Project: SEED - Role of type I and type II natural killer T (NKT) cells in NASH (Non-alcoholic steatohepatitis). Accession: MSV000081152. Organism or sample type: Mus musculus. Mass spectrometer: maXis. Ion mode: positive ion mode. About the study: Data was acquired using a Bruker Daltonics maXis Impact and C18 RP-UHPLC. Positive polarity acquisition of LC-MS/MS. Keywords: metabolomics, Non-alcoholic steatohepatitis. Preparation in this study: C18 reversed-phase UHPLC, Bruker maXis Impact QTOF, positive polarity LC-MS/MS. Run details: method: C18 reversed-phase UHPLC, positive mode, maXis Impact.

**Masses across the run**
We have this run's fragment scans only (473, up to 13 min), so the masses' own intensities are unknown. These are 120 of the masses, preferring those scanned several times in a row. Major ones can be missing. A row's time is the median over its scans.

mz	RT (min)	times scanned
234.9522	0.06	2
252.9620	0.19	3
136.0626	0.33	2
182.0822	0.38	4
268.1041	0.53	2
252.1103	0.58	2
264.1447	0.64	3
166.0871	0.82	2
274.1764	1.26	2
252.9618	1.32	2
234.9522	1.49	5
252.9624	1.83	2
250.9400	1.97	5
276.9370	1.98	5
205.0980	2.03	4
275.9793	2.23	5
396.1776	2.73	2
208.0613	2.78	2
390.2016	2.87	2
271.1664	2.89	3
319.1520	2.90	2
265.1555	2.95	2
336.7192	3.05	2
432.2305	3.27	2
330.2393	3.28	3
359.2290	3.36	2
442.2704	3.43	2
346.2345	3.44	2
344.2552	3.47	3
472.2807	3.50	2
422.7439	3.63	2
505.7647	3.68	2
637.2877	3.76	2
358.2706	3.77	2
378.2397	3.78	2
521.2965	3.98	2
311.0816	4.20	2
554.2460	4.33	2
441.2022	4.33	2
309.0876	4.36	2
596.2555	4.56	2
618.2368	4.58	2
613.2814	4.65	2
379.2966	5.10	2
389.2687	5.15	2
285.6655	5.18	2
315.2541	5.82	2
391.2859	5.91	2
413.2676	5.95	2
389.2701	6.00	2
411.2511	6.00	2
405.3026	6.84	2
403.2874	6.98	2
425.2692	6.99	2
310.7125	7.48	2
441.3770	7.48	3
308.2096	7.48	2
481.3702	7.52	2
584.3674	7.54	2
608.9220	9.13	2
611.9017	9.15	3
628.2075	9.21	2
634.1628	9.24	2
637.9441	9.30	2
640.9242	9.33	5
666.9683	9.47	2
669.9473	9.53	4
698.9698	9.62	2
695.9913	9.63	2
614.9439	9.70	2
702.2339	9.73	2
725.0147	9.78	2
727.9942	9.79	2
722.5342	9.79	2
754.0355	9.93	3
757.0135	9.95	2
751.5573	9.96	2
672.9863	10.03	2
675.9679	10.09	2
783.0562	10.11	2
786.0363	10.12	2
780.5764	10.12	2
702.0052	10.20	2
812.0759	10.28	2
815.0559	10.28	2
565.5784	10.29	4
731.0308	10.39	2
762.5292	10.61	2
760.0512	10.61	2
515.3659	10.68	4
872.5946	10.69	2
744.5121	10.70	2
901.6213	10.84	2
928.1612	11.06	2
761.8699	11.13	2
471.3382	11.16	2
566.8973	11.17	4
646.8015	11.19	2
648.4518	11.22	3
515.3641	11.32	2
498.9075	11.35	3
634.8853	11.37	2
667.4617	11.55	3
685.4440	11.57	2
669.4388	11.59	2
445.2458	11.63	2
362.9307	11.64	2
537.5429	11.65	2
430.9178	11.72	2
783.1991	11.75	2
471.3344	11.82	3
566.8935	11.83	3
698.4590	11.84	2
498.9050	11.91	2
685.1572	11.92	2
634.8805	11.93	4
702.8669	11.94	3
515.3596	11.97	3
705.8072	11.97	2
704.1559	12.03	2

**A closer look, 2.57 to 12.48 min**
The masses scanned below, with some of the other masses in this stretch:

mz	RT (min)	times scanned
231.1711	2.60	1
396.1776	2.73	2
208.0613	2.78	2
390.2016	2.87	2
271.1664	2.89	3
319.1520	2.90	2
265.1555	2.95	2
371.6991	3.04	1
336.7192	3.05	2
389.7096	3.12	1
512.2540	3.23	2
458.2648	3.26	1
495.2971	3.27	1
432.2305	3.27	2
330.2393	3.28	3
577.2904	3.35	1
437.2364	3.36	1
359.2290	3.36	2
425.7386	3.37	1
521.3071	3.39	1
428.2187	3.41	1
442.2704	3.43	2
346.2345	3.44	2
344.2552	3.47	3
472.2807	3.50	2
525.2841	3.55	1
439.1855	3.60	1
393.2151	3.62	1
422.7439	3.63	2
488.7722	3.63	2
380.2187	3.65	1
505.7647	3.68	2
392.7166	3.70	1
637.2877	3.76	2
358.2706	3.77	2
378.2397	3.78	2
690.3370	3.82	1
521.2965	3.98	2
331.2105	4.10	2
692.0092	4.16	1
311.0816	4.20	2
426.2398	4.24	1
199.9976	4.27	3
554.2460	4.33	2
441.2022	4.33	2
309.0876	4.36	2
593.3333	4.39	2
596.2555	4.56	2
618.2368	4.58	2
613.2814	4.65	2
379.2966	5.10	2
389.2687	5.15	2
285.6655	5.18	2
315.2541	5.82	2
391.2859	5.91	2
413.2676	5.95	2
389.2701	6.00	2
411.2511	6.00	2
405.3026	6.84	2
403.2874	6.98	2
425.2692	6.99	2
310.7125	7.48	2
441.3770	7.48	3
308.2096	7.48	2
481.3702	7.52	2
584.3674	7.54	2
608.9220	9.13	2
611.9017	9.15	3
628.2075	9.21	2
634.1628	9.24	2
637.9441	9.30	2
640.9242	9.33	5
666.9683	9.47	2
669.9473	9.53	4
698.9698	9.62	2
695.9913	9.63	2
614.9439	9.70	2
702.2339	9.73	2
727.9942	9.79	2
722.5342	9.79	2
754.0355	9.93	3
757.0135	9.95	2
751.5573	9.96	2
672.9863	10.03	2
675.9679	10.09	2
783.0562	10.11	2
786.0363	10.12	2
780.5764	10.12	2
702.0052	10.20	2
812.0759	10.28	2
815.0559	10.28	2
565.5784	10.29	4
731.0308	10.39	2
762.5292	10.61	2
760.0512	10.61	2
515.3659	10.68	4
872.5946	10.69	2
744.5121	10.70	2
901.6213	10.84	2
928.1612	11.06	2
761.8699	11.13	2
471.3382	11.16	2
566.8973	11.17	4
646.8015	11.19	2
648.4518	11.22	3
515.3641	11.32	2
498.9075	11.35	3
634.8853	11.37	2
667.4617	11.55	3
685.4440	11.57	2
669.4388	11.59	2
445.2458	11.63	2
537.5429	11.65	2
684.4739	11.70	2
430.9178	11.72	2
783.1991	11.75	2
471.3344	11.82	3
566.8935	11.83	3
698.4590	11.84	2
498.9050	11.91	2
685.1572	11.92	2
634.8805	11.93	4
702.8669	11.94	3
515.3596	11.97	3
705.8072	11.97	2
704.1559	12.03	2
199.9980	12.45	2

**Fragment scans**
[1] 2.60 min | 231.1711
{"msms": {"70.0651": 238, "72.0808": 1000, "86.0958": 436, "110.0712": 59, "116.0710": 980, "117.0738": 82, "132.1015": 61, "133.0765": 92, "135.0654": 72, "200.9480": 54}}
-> Likely formula C11H22N2O3 ([M+H]+, ion C11H23N2O3+). Class: Carboxylic acids and derivatives.
Peak assignments: 133.0765 = C8H9N2+; 132.1015 = C6H14NO2+; 116.0710 = C5H10NO2+; 86.0958 = C5H12N+; 72.0808 = C4H10N+; 70.0651 = C4H8N+

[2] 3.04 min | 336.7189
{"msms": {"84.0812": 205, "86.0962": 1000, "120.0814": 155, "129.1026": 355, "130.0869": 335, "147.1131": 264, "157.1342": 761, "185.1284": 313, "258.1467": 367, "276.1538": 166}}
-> Low-mass fragments fit 120.0814 C8H10N+, 86.0962 C5H12N+, 84.0812 C5H10N+. Often a marker: 120.0814 (phenylalanine immonium), 86.0962 (leucine or isoleucine immonium), 84.0812 (lysine or pipecolate immonium); isomers are possible.

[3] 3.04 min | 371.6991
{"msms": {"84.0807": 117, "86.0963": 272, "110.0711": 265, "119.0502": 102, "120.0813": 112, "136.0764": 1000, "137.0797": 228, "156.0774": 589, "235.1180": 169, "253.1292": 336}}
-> Low-mass fragments fit 120.0813 C8H10N+, 86.0963 C5H12N+, 84.0807 C5H10N+. Often a marker: 86.0963 (leucine or isoleucine immonium); isomers are possible.

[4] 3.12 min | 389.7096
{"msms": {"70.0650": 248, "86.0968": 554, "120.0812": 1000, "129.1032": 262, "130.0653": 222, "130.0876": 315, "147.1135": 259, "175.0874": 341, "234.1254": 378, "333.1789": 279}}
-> Low-mass fragments fit 130.0876 C6H12NO2+, 130.0653 C9H8N+, 120.0812 C8H10N+, 86.0968 C5H12N+, 70.0650 C4H8N+. Often a marker: 130.0653 (indole methylene), 120.0812 (phenylalanine immonium), 86.0968 (leucine or isoleucine immonium); isomers are possible.

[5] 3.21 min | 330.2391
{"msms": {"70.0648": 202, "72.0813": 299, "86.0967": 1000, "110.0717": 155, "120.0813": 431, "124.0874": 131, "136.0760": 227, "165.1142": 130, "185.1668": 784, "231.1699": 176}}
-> Likely formula C16H31N3O4 ([M+H]+, ion C16H32N3O4+).
Peak assignments: 231.1699 = C11H23N2O3+; 185.1668 = C10H21N2O+; 165.1142 = C10H15NO+•; 136.0760 = C8H10NO+; 124.0874 = C6H10N3+; 120.0813 = C8H10N+; 110.0717 = C5H8N3+; 86.0967 = C5H12N+; 72.0813 = C4H10N+; 70.0648 = C4H8N+
Candidates for C16H31N3O4 [M+H]+, with the chance of each: 11% Leu-Val-Val, CC(C)CC(N)C(=O)NC(C(=O)NC(C(=O)O)C(C)C)C(C)C; 5% Ile-Val-Val, CCC(C)C(N)C(=O)NC(C(=O)NC(C(=O)O)C(C)C)C(C)C; 5% Val-Ile-Val, CCC(C)C(NC(=O)C(N)C(C)C)C(=O)NC(C(=O)O)C(C)C; 3% Val-Leu-Val, CC(C)CC(NC(=O)C(N)C(C)C)C(=O)NC(C(=O)O)C(C)C; 76% something else

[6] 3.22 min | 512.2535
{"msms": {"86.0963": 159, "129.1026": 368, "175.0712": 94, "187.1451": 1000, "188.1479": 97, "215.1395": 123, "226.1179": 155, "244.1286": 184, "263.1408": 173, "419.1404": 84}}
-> Low-mass fragments fit 86.0963 C5H12N+. Often a marker: 86.0963 (leucine or isoleucine immonium); isomers are possible.

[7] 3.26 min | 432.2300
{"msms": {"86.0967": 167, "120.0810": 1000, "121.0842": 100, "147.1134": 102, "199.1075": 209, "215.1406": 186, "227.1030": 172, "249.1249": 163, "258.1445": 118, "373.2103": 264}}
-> Low-mass fragments fit 120.0810 C8H10N+, 86.0967 C5H12N+. Often a marker: 120.0810 (phenylalanine immonium), 86.0967 (leucine or isoleucine immonium); isomers are possible.

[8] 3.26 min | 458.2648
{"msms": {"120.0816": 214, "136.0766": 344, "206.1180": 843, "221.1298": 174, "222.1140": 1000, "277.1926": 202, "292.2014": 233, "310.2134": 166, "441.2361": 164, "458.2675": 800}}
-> Likely formula C25H35N3O5 ([M+H]+, ion C25H36N3O5+). Class: Phenols.
Peak assignments: 458.2675 = C25H36N3O5+ precursor; 310.2134 = C16H28N3O3+; 292.2014 = C16H26N3O2+; 277.1926 = C16H25N2O2+; 222.1140 = C12H16NO3+; 221.1298 = C12H17N2O2+; 206.1180 = C12H16NO2+; 136.0766 = C8H10NO+; 120.0816 = C8H10N+

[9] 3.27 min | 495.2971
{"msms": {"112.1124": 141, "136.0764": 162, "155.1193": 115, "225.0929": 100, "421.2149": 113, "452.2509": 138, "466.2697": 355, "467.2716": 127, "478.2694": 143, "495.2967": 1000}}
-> Likely formula C28H38N4O4 ([M+H]+, ion C28H39N4O4+). This scan alone may not settle the call.
Peak assignments: 495.2967 = C28H39N4O4+ precursor; 478.2694 = C28H36N3O4+; 466.2697 = C27H36N3O4+; 421.2149 = C25H29N2O4+; 225.0929 = C15H13O2+; 155.1193 = C8H15N2O+; 136.0764 = C8H10NO+; 112.1124 = C7H14N+
Candidates for C28H38N4O4 [M+H]+, with the chance of each: 11% O=C1CC2NCCCNCCCCN(CCCN1)C(=O)CCc1ccc(O)c(c1)Oc1ccc2cc1 (in silico); 3% O=C1CC2NCCCNCCCCN(CCCN1)C(=O)C(Cc1ccc(O)cc1)c1cc2ccc1O (in silico); 86% something else

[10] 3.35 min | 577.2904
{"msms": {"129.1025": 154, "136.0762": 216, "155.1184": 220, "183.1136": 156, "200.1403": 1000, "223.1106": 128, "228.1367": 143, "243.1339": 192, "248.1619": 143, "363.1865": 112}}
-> Unassigned.

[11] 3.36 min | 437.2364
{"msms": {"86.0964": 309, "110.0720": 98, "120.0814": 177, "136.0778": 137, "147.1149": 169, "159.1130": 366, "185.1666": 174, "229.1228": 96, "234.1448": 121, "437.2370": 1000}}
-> Low-mass fragments fit 120.0814 C8H10N+, 86.0964 C5H12N+. Often a marker: 120.0814 (phenylalanine immonium), 86.0964 (leucine or isoleucine immonium); isomers are possible.

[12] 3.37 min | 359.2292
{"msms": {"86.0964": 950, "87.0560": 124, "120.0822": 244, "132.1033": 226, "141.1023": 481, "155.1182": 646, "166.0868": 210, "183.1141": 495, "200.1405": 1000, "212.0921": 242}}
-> [M+H]+ of C16H30N4O5; a weak lead is Asn-Ile-Leu, CCC(C)C(NC(=O)C(N)CC(N)=O)C(=O)NC(CC(C)C)C(=O)O or something close to it. Class: Polypeptides.
Peak assignments: 212.0921 = C10H14NO4+; 200.1405 = C9H18N3O2+; 183.1141 = C9H15N2O2+; 166.0868 = C9H12NO2+; 155.1182 = C8H15N2O+; 141.1023 = C7H13N2O+; 132.1033 = C6H14NO2+; 120.0822 = C8H10N+; 87.0560 = C3H7N2O+; 86.0964 = C5H12N+

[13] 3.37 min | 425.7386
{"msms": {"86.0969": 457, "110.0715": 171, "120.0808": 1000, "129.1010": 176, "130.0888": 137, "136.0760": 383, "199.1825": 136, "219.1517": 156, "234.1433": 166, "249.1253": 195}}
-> Low-mass fragments fit 120.0808 C8H10N+, 86.0969 C5H12N+. Often a marker: 120.0808 (phenylalanine immonium), 86.0969 (leucine or isoleucine immonium); isomers are possible.

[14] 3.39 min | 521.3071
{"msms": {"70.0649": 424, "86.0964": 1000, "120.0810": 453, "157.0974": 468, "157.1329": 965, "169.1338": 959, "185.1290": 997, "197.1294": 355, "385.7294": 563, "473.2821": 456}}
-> Low-mass fragments fit 120.0810 C8H10N+, 86.0964 C5H12N+, 70.0649 C4H8N+. Often a marker: 120.0810 (phenylalanine immonium), 86.0964 (leucine or isoleucine immonium), 70.0649 (proline immonium); isomers are possible. Ranked ion formulas (unconfirmed): C28H45N2O5S+, score 0.19.

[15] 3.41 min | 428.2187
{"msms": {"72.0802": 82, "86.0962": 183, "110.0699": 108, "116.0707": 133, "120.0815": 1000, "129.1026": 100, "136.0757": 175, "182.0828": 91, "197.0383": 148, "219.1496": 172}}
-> Likely formula C23H29N3O5 ([M+H]+, ion C23H30N3O5+).
Peak assignments: 219.1496 = C13H19N2O+; 182.0828 = C9H12NO3+; 136.0757 = C8H10NO+; 129.1026 = C6H13N2O+; 120.0815 = C8H10N+; 116.0707 = C5H10NO2+; 86.0962 = C5H12N+; 72.0802 = C4H10N+
Candidates for C23H29N3O5 [M+H]+, with the chance of each: 47% Val-Phe-Tyr, CC(C)C(N)C(=O)NC(Cc1ccccc1)C(=O)NC(Cc1ccc(O)cc1)C(=O)O; 19% Phe-Val-Tyr, CC(C)C(NC(=O)C(N)Cc1ccccc1)C(=O)NC(Cc1ccc(O)cc1)C(=O)O; 34% something else

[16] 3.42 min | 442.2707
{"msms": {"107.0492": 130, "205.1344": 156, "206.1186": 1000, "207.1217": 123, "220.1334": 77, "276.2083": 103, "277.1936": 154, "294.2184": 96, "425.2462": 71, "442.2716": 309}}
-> Likely formula C25H35N3O4 ([M+H]+, ion C25H36N3O4+). Class: Phenols.
Peak assignments: 442.2716 = C25H36N3O4+ precursor; 425.2462 = C25H33N2O4+; 294.2184 = C16H28N3O2+; 277.1936 = C16H25N2O2+; 276.2083 = C16H26N3O+; 220.1334 = C13H18NO2+; 206.1186 = C12H16NO2+; 205.1344 = C12H17N2O+; 107.0492 = C7H7O+
Candidates for C25H35N3O4 [M+H]+, with the chance of each: 11% NCCCCN(CCCNC(=O)CCc1ccc(O)cc1)C(=O)CCc1ccc(O)cc1 (in silico); 5% O=C(CCc1ccc(O)cc1)NCCCCNCCCNC(=O)CCc1ccc(O)cc1 (in silico); 84% something else

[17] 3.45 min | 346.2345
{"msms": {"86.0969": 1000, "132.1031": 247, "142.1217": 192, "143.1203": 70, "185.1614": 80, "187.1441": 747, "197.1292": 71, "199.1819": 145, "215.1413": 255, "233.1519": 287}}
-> [M+H]+ of C16H31N3O5; a weak lead is Thr-Leu-Ile, CCC(C)C(NC(=O)C(CC(C)C)NC(=O)C(N)C(C)O)C(=O)O or something close to it. Class: Polypeptides.
Peak assignments: 233.1519 = C10H21N2O4+; 215.1413 = C10H19N2O3+; 199.1819 = C11H23N2O+; 197.1292 = C10H17N2O2+; 187.1441 = C9H19N2O2+; 132.1031 = C6H14NO2+; 86.0969 = C5H12N+

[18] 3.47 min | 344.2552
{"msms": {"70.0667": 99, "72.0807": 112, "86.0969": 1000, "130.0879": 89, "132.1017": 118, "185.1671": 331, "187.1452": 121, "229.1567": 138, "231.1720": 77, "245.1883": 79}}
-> Likely formula C17H33N3O4 ([M+H]+, ion C17H34N3O4+). Class: Polypeptides.
Peak assignments: 245.1883 = C12H25N2O3+; 231.1720 = C11H23N2O3+; 229.1567 = C11H21N2O3+; 187.1452 = C9H19N2O2+; 132.1017 = C6H14NO2+; 130.0879 = C6H12NO2+; 86.0969 = C5H12N+; 72.0807 = C4H10N+
Candidates for C17H33N3O4 [M+H]+, with the chance of each: 6% Val-Ile-Ile, CCC(C)C(NC(=O)C(NC(=O)C(N)C(C)C)C(C)CC)C(=O)O; 4% Val-Ile-Leu, CCC(C)C(NC(=O)C(N)C(C)C)C(=O)NC(CC(C)C)C(=O)O; 3% Val-Leu-Ile, CCC(C)C(NC(=O)C(CC(C)C)NC(=O)C(N)C(C)C)C(=O)O; 87% something else

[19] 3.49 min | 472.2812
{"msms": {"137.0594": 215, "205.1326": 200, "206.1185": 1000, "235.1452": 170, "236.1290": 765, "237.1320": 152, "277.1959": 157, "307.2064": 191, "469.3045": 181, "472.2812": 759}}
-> Best ion formula, uncertain: C26H38N3O5+.
Peak assignments: 472.2812 = C26H38N3O5+ precursor; 307.2064 = C22H27O+; 277.1959 = C21H25+; 236.1290 = C13H18NO3+; 235.1452 = C13H19N2O2+; 206.1185 = C12H16NO2+; 137.0594 = C8H9O2+
Candidates for C26H37N3O5 [M+H]+, with the chance of each: 7% COc1cc(CCC(=O)NCCCN(CCCCN)C(=O)CCc2ccc(O)cc2)ccc1O (in silico); 3% COc1cc(CCC(=O)NCCCCNCCCNC(=O)CCc2ccc(O)cc2)ccc1O (in silico); 90% something else

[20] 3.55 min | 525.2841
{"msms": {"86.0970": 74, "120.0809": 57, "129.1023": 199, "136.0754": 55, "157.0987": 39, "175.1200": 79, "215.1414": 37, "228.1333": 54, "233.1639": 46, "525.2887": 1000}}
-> Low-mass fragments fit 120.0809 C8H10N+, 86.0970 C5H12N+. Often a marker: 120.0809 (phenylalanine immonium), 86.0970 (leucine or isoleucine immonium); isomers are possible.

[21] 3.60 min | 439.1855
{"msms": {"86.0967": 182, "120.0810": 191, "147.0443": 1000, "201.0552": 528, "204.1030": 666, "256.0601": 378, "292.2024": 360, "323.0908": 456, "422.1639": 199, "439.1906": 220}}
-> Low-mass fragments fit 120.0810 C8H10N+, 86.0967 C5H12N+. Often a marker: 120.0810 (phenylalanine immonium), 86.0967 (leucine or isoleucine immonium); isomers are possible.

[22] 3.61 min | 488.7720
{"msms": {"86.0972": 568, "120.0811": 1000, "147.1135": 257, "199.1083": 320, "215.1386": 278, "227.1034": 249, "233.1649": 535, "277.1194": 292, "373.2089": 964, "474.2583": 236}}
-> Low-mass fragments fit 120.0811 C8H10N+, 86.0972 C5H12N+. Often a marker: 120.0811 (phenylalanine immonium), 86.0972 (leucine or isoleucine immonium); isomers are possible.

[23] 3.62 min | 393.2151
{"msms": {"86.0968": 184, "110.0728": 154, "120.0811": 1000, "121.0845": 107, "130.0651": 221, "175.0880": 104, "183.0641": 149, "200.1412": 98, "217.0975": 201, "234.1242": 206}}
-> Likely formula C19H28N4O5 ([M+H]+, ion C19H29N4O5+). Class: Polypeptides.
Peak assignments: 234.1242 = C12H16N3O2+; 217.0975 = C12H13N2O2+; 200.1412 = C9H18N3O2+; 183.0641 = C7H9N3O3+•; 175.0880 = C10H11N2O+; 130.0651 = C9H8N+; 120.0811 = C8H10N+; 86.0968 = C5H12N+

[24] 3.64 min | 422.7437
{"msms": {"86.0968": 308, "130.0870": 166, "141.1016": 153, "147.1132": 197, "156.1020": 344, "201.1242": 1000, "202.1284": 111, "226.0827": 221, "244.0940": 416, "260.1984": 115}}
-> Low-mass fragments fit 86.0968 C5H12N+. Often a marker: 86.0968 (leucine or isoleucine immonium); isomers are possible.

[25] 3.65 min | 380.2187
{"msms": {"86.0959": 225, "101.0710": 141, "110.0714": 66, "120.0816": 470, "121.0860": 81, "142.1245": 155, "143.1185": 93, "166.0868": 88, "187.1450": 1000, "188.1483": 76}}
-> Likely formula C19H29N3O5 ([M+H]+, ion C19H30N3O5+). Class: Polypeptides.
Peak assignments: 187.1450 = C9H19N2O2+; 166.0868 = C9H12NO2+; 143.1185 = C7H15N2O+; 120.0816 = C8H10N+; 110.0714 = C5H8N3+; 101.0710 = C4H9N2O+; 86.0959 = C5H12N+
Candidates for C19H29N3O5 [M+H]+, with the chance of each: 44% Thr-Ile-Phe, CCC(C)C(NC(=O)C(N)C(C)O)C(=O)NC(Cc1ccccc1)C(=O)O; 7% Thr-Leu-Phe, CC(C)CC(NC(=O)C(N)C(C)O)C(=O)NC(Cc1ccccc1)C(=O)O; 49% something else

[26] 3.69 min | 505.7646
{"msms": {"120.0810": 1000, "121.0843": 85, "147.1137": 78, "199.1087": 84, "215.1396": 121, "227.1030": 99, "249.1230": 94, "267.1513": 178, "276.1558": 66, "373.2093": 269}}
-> Low-mass fragments fit 120.0810 C8H10N+. Often a marker: 120.0810 (phenylalanine immonium); isomers are possible.

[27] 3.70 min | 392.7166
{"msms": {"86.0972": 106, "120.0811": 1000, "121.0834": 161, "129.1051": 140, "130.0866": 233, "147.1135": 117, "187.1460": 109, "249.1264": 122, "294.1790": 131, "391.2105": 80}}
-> Low-mass fragments fit 120.0811 C8H10N+, 86.0972 C5H12N+. Often a marker: 120.0811 (phenylalanine immonium); isomers are possible.

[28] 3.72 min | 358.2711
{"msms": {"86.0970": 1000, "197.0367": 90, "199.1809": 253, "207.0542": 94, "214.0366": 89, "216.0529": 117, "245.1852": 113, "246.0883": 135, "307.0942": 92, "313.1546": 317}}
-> Likely formula C18H35N3O4 ([M+H]+, ion C18H36N3O4+).
Peak assignments: 245.1852 = C12H25N2O3+; 199.1809 = C11H23N2O+; 86.0970 = C5H12N+

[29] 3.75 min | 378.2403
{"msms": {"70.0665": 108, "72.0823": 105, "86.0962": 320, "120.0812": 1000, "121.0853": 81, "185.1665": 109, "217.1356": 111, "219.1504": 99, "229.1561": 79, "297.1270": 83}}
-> [M+H]+ of C20H31N3O4; a weak lead is Phe-Leu-Val, CC(C)CC(NC(=O)C(N)Cc1ccccc1)C(=O)NC(C(=O)O)C(C)C or something close to it.
Peak assignments: 229.1561 = C11H21N2O3+; 219.1504 = C13H19N2O+; 217.1356 = C13H17N2O+; 185.1665 = C10H21N2O+; 120.0812 = C8H10N+; 86.0962 = C5H12N+; 72.0823 = C4H10N+; 70.0665 = C4H8N+

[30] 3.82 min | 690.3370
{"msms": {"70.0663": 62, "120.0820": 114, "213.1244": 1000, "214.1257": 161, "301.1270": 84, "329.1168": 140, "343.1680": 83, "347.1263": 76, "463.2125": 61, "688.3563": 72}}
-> Low-mass fragments fit 120.0820 C8H10N+, 70.0663 C4H8N+.

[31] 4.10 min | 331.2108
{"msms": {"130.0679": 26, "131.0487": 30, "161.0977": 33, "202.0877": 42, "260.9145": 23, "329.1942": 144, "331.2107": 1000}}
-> Ranked ion formulas (unconfirmed): C21H31OS+, score 0.16.

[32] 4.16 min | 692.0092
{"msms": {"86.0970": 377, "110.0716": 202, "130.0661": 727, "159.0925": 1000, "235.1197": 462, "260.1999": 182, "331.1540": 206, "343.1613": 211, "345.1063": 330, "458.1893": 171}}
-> Low-mass fragments fit 130.0661 C9H8N+, 86.0970 C5H12N+. Often a marker: 130.0661 (indole methylene), 86.0970 (leucine or isoleucine immonium); isomers are possible.

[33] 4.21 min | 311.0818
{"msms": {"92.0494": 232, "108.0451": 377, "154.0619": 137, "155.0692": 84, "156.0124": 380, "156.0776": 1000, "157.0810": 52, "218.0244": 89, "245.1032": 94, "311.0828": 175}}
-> [M+H]+ of C12H14N4O4S, probably Sulfadimethoxine, COc1cc(NS(=O)(=O)c2ccc(N)cc2)nc(OC)n1. Class: Benzene and substituted derivatives.
Peak assignments: 311.0828 = C12H15N4O4S+ precursor; 245.1032 = C12H13N4O2+; 218.0244 = C6H8N3O4S+ (piece *S(=O)(=O)Nc1cc(OC)nc(OC)n1); 156.0776 = C6H10N3O2+ (piece *Nc1cc(OC)nc(OC)n1); 156.0124 = C6H6NO2S+ (piece *S(=O)(=O)c1ccc(N)cc1); 154.0619 = C6H8N3O2+ (piece *Nc1cc(OC)nc(OC)n1); 108.0451 = C6H6NO+; 92.0494 = C6H6N+ (piece *c1ccc(N)cc1)
Candidates for C12H14N4O4S [M+H]+, with the chance of each: 79% Sulfadimethoxine, COc1cc(NS(=O)(=O)c2ccc(N)cc2)nc(OC)n1; 9% sulphamoprine, COc1cc(OC)nc(NS(=O)(=O)c2ccc(N)cc2)n1; 5% Sulfadoxine, COc1ncnc(NS(=O)(=O)c2ccc(N)cc2)c1OC; 7% something else

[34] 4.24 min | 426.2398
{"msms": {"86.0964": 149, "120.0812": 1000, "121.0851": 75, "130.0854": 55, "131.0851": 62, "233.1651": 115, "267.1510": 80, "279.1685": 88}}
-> Likely formula C24H31N3O4 ([M+H]+, ion C24H32N3O4+). Class: Polypeptides.
Peak assignments: 267.1510 = C17H19N2O+; 233.1651 = C14H21N2O+; 131.0851 = C10H11+; 120.0812 = C8H10N+; 86.0964 = C5H12N+
Candidates for C24H31N3O4 [M+H]+, with the chance of each: 25% Phe-Leu-Phe, CC(C)CC(NC(=O)C(N)Cc1ccccc1)C(=O)NC(Cc1ccccc1)C(=O)O; 14% Leu-Phe-Phe, CC(C)CC(N)C(=O)NC(Cc1ccccc1)C(=O)NC(Cc1ccccc1)C(=O)O; 4% Phe-Phe-Leu, CC(C)CC(NC(=O)C(Cc1ccccc1)NC(=O)C(N)Cc1ccccc1)C(=O)O; 3% Phe-Ile-Phe, CCC(C)C(NC(=O)C(N)Cc1ccccc1)C(=O)NC(Cc1ccccc1)C(=O)O; 54% something else

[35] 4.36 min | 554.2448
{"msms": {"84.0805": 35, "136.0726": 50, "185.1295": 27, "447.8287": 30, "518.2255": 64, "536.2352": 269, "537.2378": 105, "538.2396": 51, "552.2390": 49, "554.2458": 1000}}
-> Precursor loses H2O to 536.2352, 2 H2O to 518.2255. Ranked ion formulas (unconfirmed): C21H41NNaO14+, score 0.58. The first would be C21H41NO14 as [M+Na]+. Under C21H41NNaO14+: assigned ions: 536.2352 C21H39NNaO13+, 136.0726 C6H11NNaO+, 84.0805 C5H10N+.

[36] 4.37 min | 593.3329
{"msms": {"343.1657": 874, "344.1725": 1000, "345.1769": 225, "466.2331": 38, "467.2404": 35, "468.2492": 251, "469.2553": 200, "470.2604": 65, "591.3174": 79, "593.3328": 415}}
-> Likely formula C33H44N4O6 ([M+H]+, ion C33H45N4O6+). Class: Tetrapyrroles and derivatives.
Peak assignments: 593.3328 = C33H45N4O6+ precursor; 469.2553 = C26H35N3O5+•; 468.2492 = C26H34N3O5+; 343.1657 = C19H23N2O4+
Candidates for C33H44N4O6 [M+H]+, with the chance of each: 12% CCC1=C(C)C(=O)NC1CC1=NC(=Cc2[nH]c(CC3NC(=O)C(CC)C3C)c(C)c2CCC(=O)O)C(CCC(=O)O)=C1C (in silico); 4% CCC=C(C)C(Cc1[nH]c(C=C2N=C(CC3NC(=O)C(C)=C3CC)C(C)=C2CCC(=O)O)c(CCC(=O)O)c1C)NC=O; 84% something else

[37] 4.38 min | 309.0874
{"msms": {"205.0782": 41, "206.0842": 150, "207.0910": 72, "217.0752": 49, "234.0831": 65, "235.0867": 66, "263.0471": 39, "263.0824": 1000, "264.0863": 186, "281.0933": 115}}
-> [M+H]+ of C17H12N2O4, probably Flazin, O=C(O)c1cc2c([nH]c3ccccc32)c(-c2ccc(CO)o2)n1. Class: Harmala alkaloids.
Peak assignments: 281.0933 = C16H13N2O3+; 263.0824 = C16H11N2O2+; 235.0867 = C15H11N2O+; 217.0752 = C15H9N2+; 207.0910 = C14H11N2+; 206.0842 = C14H10N2+•; 205.0782 = C14H9N2+
Candidates for C17H12N2O4 [M+H]+, with the chance of each: 81% Flazin, O=C(O)c1cc2c([nH]c3ccccc32)c(-c2ccc(CO)o2)n1; 19% something else

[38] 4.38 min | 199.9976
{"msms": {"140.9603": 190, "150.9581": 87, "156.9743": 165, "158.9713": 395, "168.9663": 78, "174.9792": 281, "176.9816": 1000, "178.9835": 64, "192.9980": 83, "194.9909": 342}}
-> Likely inorganic or metal-containing ion.

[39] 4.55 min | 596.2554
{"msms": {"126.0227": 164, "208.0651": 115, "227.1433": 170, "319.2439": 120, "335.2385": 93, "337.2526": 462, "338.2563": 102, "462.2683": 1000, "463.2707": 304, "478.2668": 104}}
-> [M+H]+ of C26H45NO10S2; a weak lead is 3-Sulfocholyltaurine, CC(CCC(=O)NCCS(=O)(=O)O)C1CCC2C3C(O)CC4CC(OS(=O)(=O)O)CCC4(C)C3CC(O)C12C or something close to it. Class: Steroids and steroid derivatives.
Peak assignments: 462.2683 = C22H40NO9+; 337.2526 = C24H33O+; 335.2385 = C24H31O+; 319.2439 = C24H31+; 227.1433 = C16H19O+; 208.0651 = C7H14NO4S+; 126.0227 = C2H8NO3S+
Candidates for C26H45NO10S2 [M+H]+, with the chance of each: 40% 3-Sulfocholyltaurine, CC(CCC(=O)NCCS(=O)(=O)O)C1CCC2C3C(O)CC4CC(OS(=O)(=O)O)CCC4(C)C3CC(O)C12C; 13% CC(CCC(=O)NCCS(=O)(=O)O)C1CCC2C3C(OS(=O)(=O)O)CC4CC(O)CCC4(C)C3CC(O)C12C; 6% CC(CCC(=O)NCCS(=O)(=O)O)C1CCC2C3C(OS(=O)(=O)O)C(O)C4CC(O)CCC4(C)C3CCC12C; 41% something else

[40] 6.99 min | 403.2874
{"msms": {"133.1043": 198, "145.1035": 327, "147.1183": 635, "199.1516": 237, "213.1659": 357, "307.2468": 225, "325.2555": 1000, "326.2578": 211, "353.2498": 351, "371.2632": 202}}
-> The ion is C25H39O4+. Class: Steroids and steroid derivatives.
Peak assignments: 353.2498 = C24H33O2+; 325.2555 = C23H33O+; 213.1659 = C16H21+; 147.1183 = C11H15+

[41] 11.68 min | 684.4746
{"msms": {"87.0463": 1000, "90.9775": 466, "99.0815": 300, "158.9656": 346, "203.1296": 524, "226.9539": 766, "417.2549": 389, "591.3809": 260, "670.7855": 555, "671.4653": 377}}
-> Low-mass fragments fit 99.0815 C6H11O+.

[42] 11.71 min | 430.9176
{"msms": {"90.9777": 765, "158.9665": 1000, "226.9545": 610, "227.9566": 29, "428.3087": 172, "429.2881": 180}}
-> Likely salt cluster ion.

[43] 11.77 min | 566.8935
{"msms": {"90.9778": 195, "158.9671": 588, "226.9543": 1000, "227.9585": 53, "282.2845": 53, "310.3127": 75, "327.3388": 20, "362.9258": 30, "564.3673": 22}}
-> Likely inorganic or metal-containing ion.

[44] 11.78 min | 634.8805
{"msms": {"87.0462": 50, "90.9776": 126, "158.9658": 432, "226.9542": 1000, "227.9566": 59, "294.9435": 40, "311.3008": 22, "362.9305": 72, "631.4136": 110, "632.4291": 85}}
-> Likely salt cluster ion.

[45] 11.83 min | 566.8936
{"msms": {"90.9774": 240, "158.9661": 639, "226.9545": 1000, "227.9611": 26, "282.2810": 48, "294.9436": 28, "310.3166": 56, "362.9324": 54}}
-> Likely inorganic or metal-containing ion.

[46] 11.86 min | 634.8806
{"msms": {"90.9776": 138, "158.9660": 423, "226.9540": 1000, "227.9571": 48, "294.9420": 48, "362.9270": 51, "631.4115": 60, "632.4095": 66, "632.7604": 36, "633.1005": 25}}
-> Likely salt cluster ion.

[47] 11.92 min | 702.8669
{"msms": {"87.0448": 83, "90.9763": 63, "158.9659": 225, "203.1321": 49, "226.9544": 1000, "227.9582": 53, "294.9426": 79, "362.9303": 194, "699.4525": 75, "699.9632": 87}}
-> Likely salt cluster ion.

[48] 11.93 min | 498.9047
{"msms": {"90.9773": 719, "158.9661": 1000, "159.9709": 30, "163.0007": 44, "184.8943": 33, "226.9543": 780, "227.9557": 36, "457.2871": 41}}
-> Likely salt cluster ion.

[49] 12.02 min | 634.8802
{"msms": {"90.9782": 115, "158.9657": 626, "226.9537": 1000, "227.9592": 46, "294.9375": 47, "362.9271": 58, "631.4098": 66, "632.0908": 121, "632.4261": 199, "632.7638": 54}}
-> Likely salt cluster ion.

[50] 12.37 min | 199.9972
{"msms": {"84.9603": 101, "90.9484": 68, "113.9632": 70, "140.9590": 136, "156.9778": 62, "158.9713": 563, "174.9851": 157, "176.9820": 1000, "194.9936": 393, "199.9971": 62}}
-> Likely inorganic or metal-containing ion.

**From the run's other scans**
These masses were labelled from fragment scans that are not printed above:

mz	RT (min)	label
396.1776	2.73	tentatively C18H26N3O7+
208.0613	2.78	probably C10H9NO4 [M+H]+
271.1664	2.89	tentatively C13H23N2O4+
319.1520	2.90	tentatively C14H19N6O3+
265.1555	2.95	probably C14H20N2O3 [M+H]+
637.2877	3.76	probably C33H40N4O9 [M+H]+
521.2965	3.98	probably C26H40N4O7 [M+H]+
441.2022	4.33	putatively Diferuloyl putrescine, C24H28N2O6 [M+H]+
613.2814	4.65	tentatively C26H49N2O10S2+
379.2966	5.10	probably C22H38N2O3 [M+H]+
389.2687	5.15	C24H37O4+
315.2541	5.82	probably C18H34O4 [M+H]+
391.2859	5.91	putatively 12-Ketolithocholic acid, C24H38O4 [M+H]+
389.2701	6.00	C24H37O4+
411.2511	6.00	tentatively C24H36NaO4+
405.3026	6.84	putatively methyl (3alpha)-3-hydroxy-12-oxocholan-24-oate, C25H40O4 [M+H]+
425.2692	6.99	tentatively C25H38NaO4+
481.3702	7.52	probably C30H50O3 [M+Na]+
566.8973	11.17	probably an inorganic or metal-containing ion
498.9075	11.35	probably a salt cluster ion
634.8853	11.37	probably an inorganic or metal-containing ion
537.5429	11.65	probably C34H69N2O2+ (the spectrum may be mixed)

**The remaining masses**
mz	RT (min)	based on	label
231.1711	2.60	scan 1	probably C11H22N2O3 [M+H]+
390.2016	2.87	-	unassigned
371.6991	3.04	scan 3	unassigned
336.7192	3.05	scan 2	unassigned
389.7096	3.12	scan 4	unassigned
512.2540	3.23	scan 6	unassigned
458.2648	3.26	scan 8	probably C25H35N3O5 [M+H]+
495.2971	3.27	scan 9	probably C28H38N4O4 [M+H]+
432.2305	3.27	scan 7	unassigned
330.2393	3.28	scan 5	probably C16H31N3O4 [M+H]+
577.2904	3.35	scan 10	unassigned
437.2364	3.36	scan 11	unassigned
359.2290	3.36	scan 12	tentatively Asn-Ile-Leu or an isomer, C16H30N4O5 [M+H]+
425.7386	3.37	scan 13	unassigned
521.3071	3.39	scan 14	unassigned
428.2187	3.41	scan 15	probably C23H29N3O5 [M+H]+
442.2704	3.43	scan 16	probably C25H35N3O4 [M+H]+
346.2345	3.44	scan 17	tentatively Thr-Leu-Ile or an isomer, C16H31N3O5 [M+H]+
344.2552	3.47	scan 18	probably C17H33N3O4 [M+H]+
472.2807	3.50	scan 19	tentatively C26H38N3O5+
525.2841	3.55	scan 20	unassigned
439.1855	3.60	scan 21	unassigned
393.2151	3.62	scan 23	probably C19H28N4O5 [M+H]+
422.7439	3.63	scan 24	unassigned
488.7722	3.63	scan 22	unassigned
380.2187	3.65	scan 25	probably C19H29N3O5 [M+H]+
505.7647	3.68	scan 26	unassigned
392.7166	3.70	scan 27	unassigned
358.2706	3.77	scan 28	probably C18H35N3O4 [M+H]+
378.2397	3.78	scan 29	tentatively Phe-Leu-Val or an isomer, C20H31N3O4 [M+H]+
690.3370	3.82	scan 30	unassigned
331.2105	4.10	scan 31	unassigned
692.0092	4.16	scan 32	unassigned
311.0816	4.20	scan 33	likely Sulfadimethoxine, C12H14N4O4S [M+H]+, often an added standard
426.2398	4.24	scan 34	probably C24H31N3O4 [M+H]+
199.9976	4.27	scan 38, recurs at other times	probably an inorganic or metal-containing ion (perhaps background, or a peak's tail)
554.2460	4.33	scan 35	unassigned
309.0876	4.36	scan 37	likely Flazin, C17H12N2O4 [M+H]+
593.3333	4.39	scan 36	probably C33H44N4O6 [M+H]+
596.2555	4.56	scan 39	tentatively 3-Sulfocholyltaurine or an isomer, C26H45NO10S2 [M+H]+
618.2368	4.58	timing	probably [M+Na]+ of the molecule that gives 596.2555 (tentatively 3-Sulfocholyltaurine or an isomer)
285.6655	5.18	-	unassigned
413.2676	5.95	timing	probably [M+Na]+ of the molecule that gives 391.2859 (putatively 12-Ketolithocholic acid)
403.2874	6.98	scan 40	C25H39O4+
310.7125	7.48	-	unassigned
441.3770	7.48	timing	probably [M+H-H2O]+ of the molecule that gives 481.3702 (C30H50O3)
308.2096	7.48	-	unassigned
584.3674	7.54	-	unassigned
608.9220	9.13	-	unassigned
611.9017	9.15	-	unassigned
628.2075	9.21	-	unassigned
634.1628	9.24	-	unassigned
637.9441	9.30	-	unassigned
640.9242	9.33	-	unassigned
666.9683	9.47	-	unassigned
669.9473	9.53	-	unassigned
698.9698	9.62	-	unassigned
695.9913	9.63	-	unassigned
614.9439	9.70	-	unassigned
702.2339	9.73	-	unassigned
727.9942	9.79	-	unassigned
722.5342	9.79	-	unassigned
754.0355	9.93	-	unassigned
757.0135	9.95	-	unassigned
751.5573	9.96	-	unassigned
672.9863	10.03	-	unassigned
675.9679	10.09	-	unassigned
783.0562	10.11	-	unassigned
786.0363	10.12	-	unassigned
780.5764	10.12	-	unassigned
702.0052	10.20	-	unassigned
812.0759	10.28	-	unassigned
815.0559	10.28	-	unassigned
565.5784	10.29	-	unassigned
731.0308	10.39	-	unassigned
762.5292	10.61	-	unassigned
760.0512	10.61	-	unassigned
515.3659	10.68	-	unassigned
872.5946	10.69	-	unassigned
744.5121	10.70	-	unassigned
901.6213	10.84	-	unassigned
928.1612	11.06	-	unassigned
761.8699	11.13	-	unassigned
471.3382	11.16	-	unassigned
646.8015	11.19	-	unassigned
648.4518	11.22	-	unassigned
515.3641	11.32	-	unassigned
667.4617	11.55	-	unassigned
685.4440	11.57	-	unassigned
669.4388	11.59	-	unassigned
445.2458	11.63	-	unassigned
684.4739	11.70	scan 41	unassigned
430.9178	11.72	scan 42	probably a salt cluster ion
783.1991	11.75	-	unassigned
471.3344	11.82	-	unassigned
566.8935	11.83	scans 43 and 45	probably an inorganic or metal-containing ion
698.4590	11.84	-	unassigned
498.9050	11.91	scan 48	probably a salt cluster ion
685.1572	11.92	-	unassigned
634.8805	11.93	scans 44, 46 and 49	probably a salt cluster ion
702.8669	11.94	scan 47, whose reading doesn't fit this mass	unassigned
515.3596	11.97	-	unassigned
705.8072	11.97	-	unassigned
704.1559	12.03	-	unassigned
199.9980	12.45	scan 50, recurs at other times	probably an inorganic or metal-containing ion (perhaps background, or a peak's tail)

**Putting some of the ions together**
- At 4.56 min, 2 masses probably come from one molecule, tentatively 3-Sulfocholyltaurine or an isomer (C26H45NO10S2): 596.2555 [M+H]+ and 618.2368 [M+Na]+.
- At 5.91 min, 2 masses probably come from one molecule, putatively 12-Ketolithocholic acid (C24H38O4): 391.2859 [M+H]+ and 413.2676 [M+Na]+.
- At 7.52 min, 2 masses probably come from one molecule, C30H50O3: 481.3702 [M+Na]+ and 441.3770 [M+H-H2O]+.